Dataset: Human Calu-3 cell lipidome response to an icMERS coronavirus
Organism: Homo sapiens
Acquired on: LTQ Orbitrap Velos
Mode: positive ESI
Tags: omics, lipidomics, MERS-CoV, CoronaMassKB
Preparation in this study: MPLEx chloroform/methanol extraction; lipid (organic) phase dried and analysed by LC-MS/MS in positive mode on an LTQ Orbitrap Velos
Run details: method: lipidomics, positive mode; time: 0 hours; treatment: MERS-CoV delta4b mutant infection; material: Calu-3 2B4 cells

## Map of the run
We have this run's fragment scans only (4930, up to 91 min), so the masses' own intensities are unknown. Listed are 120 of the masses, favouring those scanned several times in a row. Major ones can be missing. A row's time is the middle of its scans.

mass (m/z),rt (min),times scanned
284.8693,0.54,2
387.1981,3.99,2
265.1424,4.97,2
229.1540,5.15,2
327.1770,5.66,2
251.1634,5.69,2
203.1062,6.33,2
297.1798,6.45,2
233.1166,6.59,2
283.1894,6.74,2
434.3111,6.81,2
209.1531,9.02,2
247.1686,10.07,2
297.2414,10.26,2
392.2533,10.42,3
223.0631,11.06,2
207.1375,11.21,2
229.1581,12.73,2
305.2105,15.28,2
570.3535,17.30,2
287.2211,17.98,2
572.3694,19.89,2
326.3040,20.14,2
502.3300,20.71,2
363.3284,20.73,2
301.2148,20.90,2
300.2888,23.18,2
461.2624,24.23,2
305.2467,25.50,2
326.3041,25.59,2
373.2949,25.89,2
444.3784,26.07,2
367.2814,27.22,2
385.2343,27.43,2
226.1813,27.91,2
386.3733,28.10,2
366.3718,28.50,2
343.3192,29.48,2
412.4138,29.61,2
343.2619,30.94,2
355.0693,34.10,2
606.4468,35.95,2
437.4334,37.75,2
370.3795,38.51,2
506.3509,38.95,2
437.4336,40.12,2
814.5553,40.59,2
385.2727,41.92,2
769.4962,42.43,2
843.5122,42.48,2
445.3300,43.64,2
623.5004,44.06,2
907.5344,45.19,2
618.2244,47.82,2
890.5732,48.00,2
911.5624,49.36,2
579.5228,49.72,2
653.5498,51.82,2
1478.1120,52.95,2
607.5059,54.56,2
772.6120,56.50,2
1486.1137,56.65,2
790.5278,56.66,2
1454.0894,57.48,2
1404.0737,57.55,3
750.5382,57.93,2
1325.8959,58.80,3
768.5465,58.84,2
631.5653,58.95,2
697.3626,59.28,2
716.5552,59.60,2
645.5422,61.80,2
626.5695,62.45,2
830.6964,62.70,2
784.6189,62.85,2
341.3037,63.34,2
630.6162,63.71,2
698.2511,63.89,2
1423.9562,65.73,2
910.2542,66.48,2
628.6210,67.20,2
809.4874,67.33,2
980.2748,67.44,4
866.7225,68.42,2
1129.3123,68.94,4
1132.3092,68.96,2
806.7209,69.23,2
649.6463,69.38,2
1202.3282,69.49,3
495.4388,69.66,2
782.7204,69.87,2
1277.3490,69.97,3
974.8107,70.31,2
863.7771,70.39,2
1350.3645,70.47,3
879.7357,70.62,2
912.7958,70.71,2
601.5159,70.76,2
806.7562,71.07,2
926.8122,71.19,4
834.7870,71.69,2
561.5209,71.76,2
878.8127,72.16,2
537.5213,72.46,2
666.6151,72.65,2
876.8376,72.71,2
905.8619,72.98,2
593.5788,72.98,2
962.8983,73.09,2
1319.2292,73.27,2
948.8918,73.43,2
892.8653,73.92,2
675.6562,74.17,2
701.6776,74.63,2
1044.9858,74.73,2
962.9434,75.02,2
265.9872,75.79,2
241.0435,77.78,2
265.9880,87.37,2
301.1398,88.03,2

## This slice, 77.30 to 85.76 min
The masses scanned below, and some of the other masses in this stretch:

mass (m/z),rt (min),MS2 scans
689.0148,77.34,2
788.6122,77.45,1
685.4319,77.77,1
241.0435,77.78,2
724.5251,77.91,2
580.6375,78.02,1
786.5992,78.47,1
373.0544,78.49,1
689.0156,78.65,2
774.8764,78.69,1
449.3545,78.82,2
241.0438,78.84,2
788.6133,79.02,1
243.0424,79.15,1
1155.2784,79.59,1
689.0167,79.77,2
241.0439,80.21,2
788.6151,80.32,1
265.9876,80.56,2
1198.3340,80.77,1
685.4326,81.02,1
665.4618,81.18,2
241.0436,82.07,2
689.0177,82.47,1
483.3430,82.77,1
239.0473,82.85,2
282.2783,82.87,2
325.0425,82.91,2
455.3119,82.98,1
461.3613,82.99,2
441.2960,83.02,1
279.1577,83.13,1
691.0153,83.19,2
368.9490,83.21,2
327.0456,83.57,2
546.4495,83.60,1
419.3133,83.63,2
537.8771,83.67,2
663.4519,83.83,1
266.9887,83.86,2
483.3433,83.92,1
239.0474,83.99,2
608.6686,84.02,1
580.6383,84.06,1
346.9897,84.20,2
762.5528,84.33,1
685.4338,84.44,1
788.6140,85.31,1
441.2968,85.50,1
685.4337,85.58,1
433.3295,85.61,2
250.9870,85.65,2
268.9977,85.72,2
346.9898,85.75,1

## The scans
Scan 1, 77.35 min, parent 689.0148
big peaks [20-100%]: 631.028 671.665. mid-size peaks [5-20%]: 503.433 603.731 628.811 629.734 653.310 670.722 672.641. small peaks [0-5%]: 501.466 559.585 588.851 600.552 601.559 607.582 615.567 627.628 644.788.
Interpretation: Reads as inorganic or metal-containing ion. A better scan would help confirm this. Confidence 0.78.

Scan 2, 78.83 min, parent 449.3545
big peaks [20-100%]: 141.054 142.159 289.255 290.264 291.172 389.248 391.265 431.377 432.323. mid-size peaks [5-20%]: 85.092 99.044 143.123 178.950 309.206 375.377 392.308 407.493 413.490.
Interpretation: Fragments with one fitting formula: 142.159 C9H20N+, 141.054 C7H9O3+. No formula scored well. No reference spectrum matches.

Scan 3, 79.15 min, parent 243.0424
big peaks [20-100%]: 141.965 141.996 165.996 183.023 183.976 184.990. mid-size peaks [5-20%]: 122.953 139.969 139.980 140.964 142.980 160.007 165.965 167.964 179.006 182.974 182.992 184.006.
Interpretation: Mass differences fit C2H4O2 to 183.023. Ranked ion formulas (unconfirmed): C9H11N2O4S+, score 0.67. If right, neutral C9H10N2O4S, [M+H]+. Under C9H11N2O4S+: fragments: 184.990 C7H5O4S+, 184.006 C7H6NO3S+, 183.023 C7H7N2O2S+, 165.996 C7H4NO2S+, 160.007 C5H6NO3S+, 142.980 C5H3O3S+, 141.996 C5H4NO2S+. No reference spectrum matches.

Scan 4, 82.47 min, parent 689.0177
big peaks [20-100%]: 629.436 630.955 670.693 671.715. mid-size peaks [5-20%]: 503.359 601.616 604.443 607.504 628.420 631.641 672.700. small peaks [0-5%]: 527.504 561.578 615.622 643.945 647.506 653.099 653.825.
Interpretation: Reads as inorganic or metal-containing ion. Confidence 0.65.

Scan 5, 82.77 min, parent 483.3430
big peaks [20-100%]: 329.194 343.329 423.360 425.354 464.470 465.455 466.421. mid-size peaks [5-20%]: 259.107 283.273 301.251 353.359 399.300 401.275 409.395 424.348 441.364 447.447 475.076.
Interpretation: Best ion formula, uncertain: C29H48NaO4+. This ion alone may not settle the call.

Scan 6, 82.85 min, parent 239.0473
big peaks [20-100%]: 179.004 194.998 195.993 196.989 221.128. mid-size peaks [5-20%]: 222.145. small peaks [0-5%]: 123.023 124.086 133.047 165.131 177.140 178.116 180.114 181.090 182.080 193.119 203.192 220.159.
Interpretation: Ranked ion formulas (unconfirmed): C10H11N2O3S+, score 0.83. If right, neutral C10H10N2O3S, [M+H]+. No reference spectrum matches.

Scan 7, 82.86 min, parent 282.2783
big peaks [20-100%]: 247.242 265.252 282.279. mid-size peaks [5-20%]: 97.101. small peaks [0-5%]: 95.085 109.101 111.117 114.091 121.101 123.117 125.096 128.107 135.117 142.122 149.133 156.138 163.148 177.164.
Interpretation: Tentatively the lipid FA 18:1 amide (C18H35NO, [M+H]+). Confidence 0.56.
Assigned peaks: 95.085 = C7H11+ | 97.101 = C7H13+ | 109.101 = C8H13+ | 111.117 = C8H15+ | 114.091 = C6H12NO+ | 121.101 = C9H13+ | 123.117 = C9H15+ | 125.096 = C8H13O+ | 128.107 = C7H14NO+ | 135.117 = C10H15+ | 142.122 = C8H16NO+ | 149.133 = C11H17+ | 156.138 = C9H18NO+ | 247.242 = C18H31+ | 265.252 = C18H33O+ | 282.279 = C18H36NO+ (precursor)

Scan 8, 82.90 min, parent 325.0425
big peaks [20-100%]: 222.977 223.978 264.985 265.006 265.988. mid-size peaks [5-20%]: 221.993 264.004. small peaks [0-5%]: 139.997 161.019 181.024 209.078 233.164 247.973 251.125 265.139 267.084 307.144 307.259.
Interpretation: Reads as calcium adduct ion (CaC16H15NO2S+). Confidence 0.63.

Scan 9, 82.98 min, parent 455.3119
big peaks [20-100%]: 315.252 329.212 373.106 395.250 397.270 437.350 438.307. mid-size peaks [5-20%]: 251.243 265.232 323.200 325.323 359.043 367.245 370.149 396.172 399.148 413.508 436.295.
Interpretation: Best ion formula, uncertain: C27H44NaO4+. This ion alone may not settle the call.

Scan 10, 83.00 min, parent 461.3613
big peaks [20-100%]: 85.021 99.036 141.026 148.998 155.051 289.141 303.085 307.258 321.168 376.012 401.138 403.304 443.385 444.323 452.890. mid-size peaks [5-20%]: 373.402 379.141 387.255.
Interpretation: Best ion formula, uncertain: C29H49O4+. A better scan would help confirm this. Some main peaks are unassigned, so the spectrum may be mixed.

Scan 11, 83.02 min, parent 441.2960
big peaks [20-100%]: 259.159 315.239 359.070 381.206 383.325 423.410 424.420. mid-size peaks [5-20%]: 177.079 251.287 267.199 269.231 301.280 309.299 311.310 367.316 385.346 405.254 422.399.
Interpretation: Best ion formula, uncertain: C26H42NaO4+. A better scan would help confirm this. Some main peaks are unassigned, so the spectrum may be mixed.

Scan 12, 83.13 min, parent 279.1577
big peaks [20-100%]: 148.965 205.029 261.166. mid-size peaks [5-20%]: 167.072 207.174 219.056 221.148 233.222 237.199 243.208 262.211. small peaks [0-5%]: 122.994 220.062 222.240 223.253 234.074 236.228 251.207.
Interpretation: The ion is C16H23O4+. A better scan would help confirm this. Some main peaks are unassigned, so the spectrum may be mixed.

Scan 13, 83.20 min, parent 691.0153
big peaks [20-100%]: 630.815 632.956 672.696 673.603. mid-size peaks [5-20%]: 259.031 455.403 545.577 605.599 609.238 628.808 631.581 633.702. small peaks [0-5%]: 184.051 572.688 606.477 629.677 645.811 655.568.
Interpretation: Reads as inorganic or metal-containing ion. Confidence 0.65.

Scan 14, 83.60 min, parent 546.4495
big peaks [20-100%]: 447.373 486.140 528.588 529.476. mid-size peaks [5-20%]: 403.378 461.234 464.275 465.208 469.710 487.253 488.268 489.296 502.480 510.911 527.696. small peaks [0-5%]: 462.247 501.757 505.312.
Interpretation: Best ion formula, uncertain: C34H60NO4+. A better scan would help confirm this. Some main peaks are unassigned, so the spectrum may be mixed.

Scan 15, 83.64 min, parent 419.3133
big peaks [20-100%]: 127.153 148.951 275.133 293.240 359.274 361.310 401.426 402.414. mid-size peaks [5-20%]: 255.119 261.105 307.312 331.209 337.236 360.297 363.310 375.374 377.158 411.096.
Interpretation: Best ion formula, uncertain: C26H43O4+. A better scan would help confirm this. Some main peaks are unassigned, so the spectrum may be mixed.

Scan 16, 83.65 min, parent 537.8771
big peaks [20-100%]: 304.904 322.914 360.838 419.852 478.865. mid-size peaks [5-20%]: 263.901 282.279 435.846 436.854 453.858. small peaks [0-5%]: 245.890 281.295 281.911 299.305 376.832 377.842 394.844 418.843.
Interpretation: Reads as inorganic or metal-containing ion. Confidence 0.80.

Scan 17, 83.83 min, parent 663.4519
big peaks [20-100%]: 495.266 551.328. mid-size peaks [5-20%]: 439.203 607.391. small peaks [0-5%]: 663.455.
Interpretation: Tentatively Tris(2,4-di-tert-butylphenyl)phosphate, CC(C)(C)c1ccc(OP(=O)(Oc2ccc(C(C)(C)C)cc2C(C)(C)C)Oc2ccc(C(C)(C)C)cc2C(C)(C)C)c(C(C)(C)C)c1 (C42H63O4P, [M+H]+). Confidence 0.54.
Possible structures for C42H63O4P [M+H]+ (probability): Tris(2,4-di-tert-butylphenyl)phosphate, CC(C)(C)c1ccc(OP(=O)(Oc2ccc(C(C)(C)C)cc2C(C)(C)C)Oc2ccc(C(C)(C)C)cc2C(C)(C)C)c(C(C)(C)C)c1, p=0.54 | tris(3,5-ditert-butylphenyl) phosphate, CC(C)(C)c1cc(OP(=O)(Oc2cc(C(C)(C)C)cc(C(C)(C)C)c2)Oc2cc(C(C)(C)C)cc(C(C)(C)C)c2)cc(C(C)(C)C)c1, p=0.04 | none of these, p=0.42
Assigned peaks: 439.203 = C26H32O4P+ | 495.266 = C30H40O4P+ | 551.328 = C34H48O4P+ | 607.391 = C38H56O4P+ | 663.455 = C42H64O4P+ (precursor)

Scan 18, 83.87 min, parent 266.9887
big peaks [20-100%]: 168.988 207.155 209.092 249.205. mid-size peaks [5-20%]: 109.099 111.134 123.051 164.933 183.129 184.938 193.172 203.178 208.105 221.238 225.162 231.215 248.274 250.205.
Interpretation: Reads as inorganic or metal-containing ion. A better scan would help confirm this. Confidence 0.78.

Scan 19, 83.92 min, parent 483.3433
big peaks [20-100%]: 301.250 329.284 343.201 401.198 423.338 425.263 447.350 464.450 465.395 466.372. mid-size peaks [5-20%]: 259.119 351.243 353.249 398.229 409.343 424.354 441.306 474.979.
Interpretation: Best ion formula, uncertain: C29H48NaO4+. This ion alone may not settle the call.

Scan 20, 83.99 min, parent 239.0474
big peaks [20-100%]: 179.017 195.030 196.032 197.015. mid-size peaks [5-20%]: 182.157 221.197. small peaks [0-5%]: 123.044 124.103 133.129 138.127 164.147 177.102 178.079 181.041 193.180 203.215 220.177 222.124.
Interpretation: Reads as inorganic or metal-containing ion. A better scan would help confirm this. Confidence 0.76.

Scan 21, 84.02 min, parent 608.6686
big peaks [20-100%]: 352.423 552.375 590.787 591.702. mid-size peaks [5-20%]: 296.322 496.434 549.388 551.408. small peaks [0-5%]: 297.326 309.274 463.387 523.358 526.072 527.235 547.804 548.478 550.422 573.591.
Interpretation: Reads as inorganic or metal-containing ion. Confidence 0.80.

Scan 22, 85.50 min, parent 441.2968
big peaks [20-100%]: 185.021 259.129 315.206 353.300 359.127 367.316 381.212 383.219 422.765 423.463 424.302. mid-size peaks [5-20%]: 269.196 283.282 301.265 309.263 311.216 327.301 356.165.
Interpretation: Best ion formula, uncertain: C26H42NaO4+. This ion alone may not settle the call. Some main peaks are unassigned, so the spectrum may be mixed.

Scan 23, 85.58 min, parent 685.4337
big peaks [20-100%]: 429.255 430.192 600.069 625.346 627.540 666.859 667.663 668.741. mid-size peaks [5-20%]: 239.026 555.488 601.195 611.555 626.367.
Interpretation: The ion is C42H63NaO4P+. This ion alone may not settle the call.

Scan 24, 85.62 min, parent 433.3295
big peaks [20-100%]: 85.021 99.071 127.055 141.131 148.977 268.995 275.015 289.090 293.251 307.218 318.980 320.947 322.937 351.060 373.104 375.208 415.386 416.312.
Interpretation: Best ion formula, uncertain: C27H45O4+. Some main peaks are unassigned, so the spectrum may be mixed.

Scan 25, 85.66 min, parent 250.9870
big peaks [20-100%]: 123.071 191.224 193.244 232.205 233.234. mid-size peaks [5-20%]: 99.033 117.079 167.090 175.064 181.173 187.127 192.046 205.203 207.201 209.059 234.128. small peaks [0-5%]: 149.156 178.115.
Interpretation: Reads as inorganic or metal-containing ion. A better scan would help confirm this. Confidence 0.78.

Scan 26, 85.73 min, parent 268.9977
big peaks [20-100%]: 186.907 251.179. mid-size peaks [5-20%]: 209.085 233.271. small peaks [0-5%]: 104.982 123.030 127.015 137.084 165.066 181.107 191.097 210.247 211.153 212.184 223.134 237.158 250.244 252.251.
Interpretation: Reads as salt cluster ion (C6H9O6Na4+). A better scan would help confirm this. Confidence 0.95.

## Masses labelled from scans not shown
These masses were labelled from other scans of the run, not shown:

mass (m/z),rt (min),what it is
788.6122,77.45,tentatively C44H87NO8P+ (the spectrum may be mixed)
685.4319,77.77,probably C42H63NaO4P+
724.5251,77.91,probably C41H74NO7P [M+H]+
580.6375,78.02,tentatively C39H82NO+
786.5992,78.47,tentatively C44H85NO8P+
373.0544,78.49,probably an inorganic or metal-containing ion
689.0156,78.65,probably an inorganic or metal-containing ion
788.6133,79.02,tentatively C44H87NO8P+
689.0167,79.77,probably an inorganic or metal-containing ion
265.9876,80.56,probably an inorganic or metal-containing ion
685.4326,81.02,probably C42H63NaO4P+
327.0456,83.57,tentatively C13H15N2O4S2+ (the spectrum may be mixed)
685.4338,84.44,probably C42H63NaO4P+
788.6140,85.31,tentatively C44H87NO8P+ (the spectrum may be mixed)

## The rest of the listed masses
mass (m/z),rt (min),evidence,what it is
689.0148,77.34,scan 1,probably an inorganic or metal-containing ion
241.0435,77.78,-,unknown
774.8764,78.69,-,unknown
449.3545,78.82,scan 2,unknown
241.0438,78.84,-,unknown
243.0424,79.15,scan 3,unknown
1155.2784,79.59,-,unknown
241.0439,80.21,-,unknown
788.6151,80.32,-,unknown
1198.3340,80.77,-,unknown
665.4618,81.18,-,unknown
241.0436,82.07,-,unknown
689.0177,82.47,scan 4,probably an inorganic or metal-containing ion
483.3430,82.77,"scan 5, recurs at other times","tentatively C29H48NaO4+ (perhaps background, or a peak's tail)"
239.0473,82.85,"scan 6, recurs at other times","unknown (perhaps background, or a peak's tail)"
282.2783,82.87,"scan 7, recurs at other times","tentatively FA 18:1 amide, C18H35NO [M+H]+, usually a lab contaminant (perhaps background, or a peak's tail)"
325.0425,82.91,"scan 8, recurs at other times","probably a calcium adduct ion (perhaps background, or a peak's tail)"
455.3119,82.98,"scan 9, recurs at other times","tentatively C27H44NaO4+ (perhaps background, or a peak's tail)"
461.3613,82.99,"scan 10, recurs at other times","tentatively C29H49O4+ (the spectrum may be mixed) (perhaps background, or a peak's tail)"
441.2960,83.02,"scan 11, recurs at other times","tentatively C26H42NaO4+ (the spectrum may be mixed) (perhaps background, or a peak's tail)"
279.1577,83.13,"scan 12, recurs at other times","probably C16H23O4+ (the spectrum may be mixed) (perhaps background, or a peak's tail)"
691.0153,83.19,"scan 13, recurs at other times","probably an inorganic or metal-containing ion (perhaps background, or a peak's tail)"
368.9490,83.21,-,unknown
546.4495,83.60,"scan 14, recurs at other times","tentatively C34H60NO4+ (the spectrum may be mixed) (perhaps background, or a peak's tail)"
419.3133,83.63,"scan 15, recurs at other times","tentatively C26H43O4+ (the spectrum may be mixed) (perhaps background, or a peak's tail)"
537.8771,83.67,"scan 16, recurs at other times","probably an inorganic or metal-containing ion (perhaps background, or a peak's tail)"
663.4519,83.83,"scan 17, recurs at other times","tentatively Tris(2,4-di-tert-butylphenyl)phosphate, C42H63O4P [M+H]+, usually a lab contaminant (perhaps background, or a peak's tail)"
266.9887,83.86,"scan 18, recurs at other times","probably an inorganic or metal-containing ion (perhaps background, or a peak's tail)"
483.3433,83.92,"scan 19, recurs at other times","tentatively C29H48NaO4+ (perhaps background, or a peak's tail)"
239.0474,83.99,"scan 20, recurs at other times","probably an inorganic or metal-containing ion (perhaps background, or a peak's tail)"
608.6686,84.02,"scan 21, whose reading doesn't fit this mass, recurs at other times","unknown (perhaps background, or a peak's tail)"
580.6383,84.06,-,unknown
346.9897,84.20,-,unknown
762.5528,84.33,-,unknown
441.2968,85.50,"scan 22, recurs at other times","tentatively C26H42NaO4+ (the spectrum may be mixed) (perhaps background, or a peak's tail)"
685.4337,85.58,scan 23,probably C42H63NaO4P+
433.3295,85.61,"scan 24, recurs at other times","tentatively C27H45O4+ (the spectrum may be mixed) (perhaps background, or a peak's tail)"
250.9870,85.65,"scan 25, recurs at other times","probably an inorganic or metal-containing ion (perhaps background, or a peak's tail)"
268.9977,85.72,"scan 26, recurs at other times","probably a salt cluster ion (perhaps background, or a peak's tail)"
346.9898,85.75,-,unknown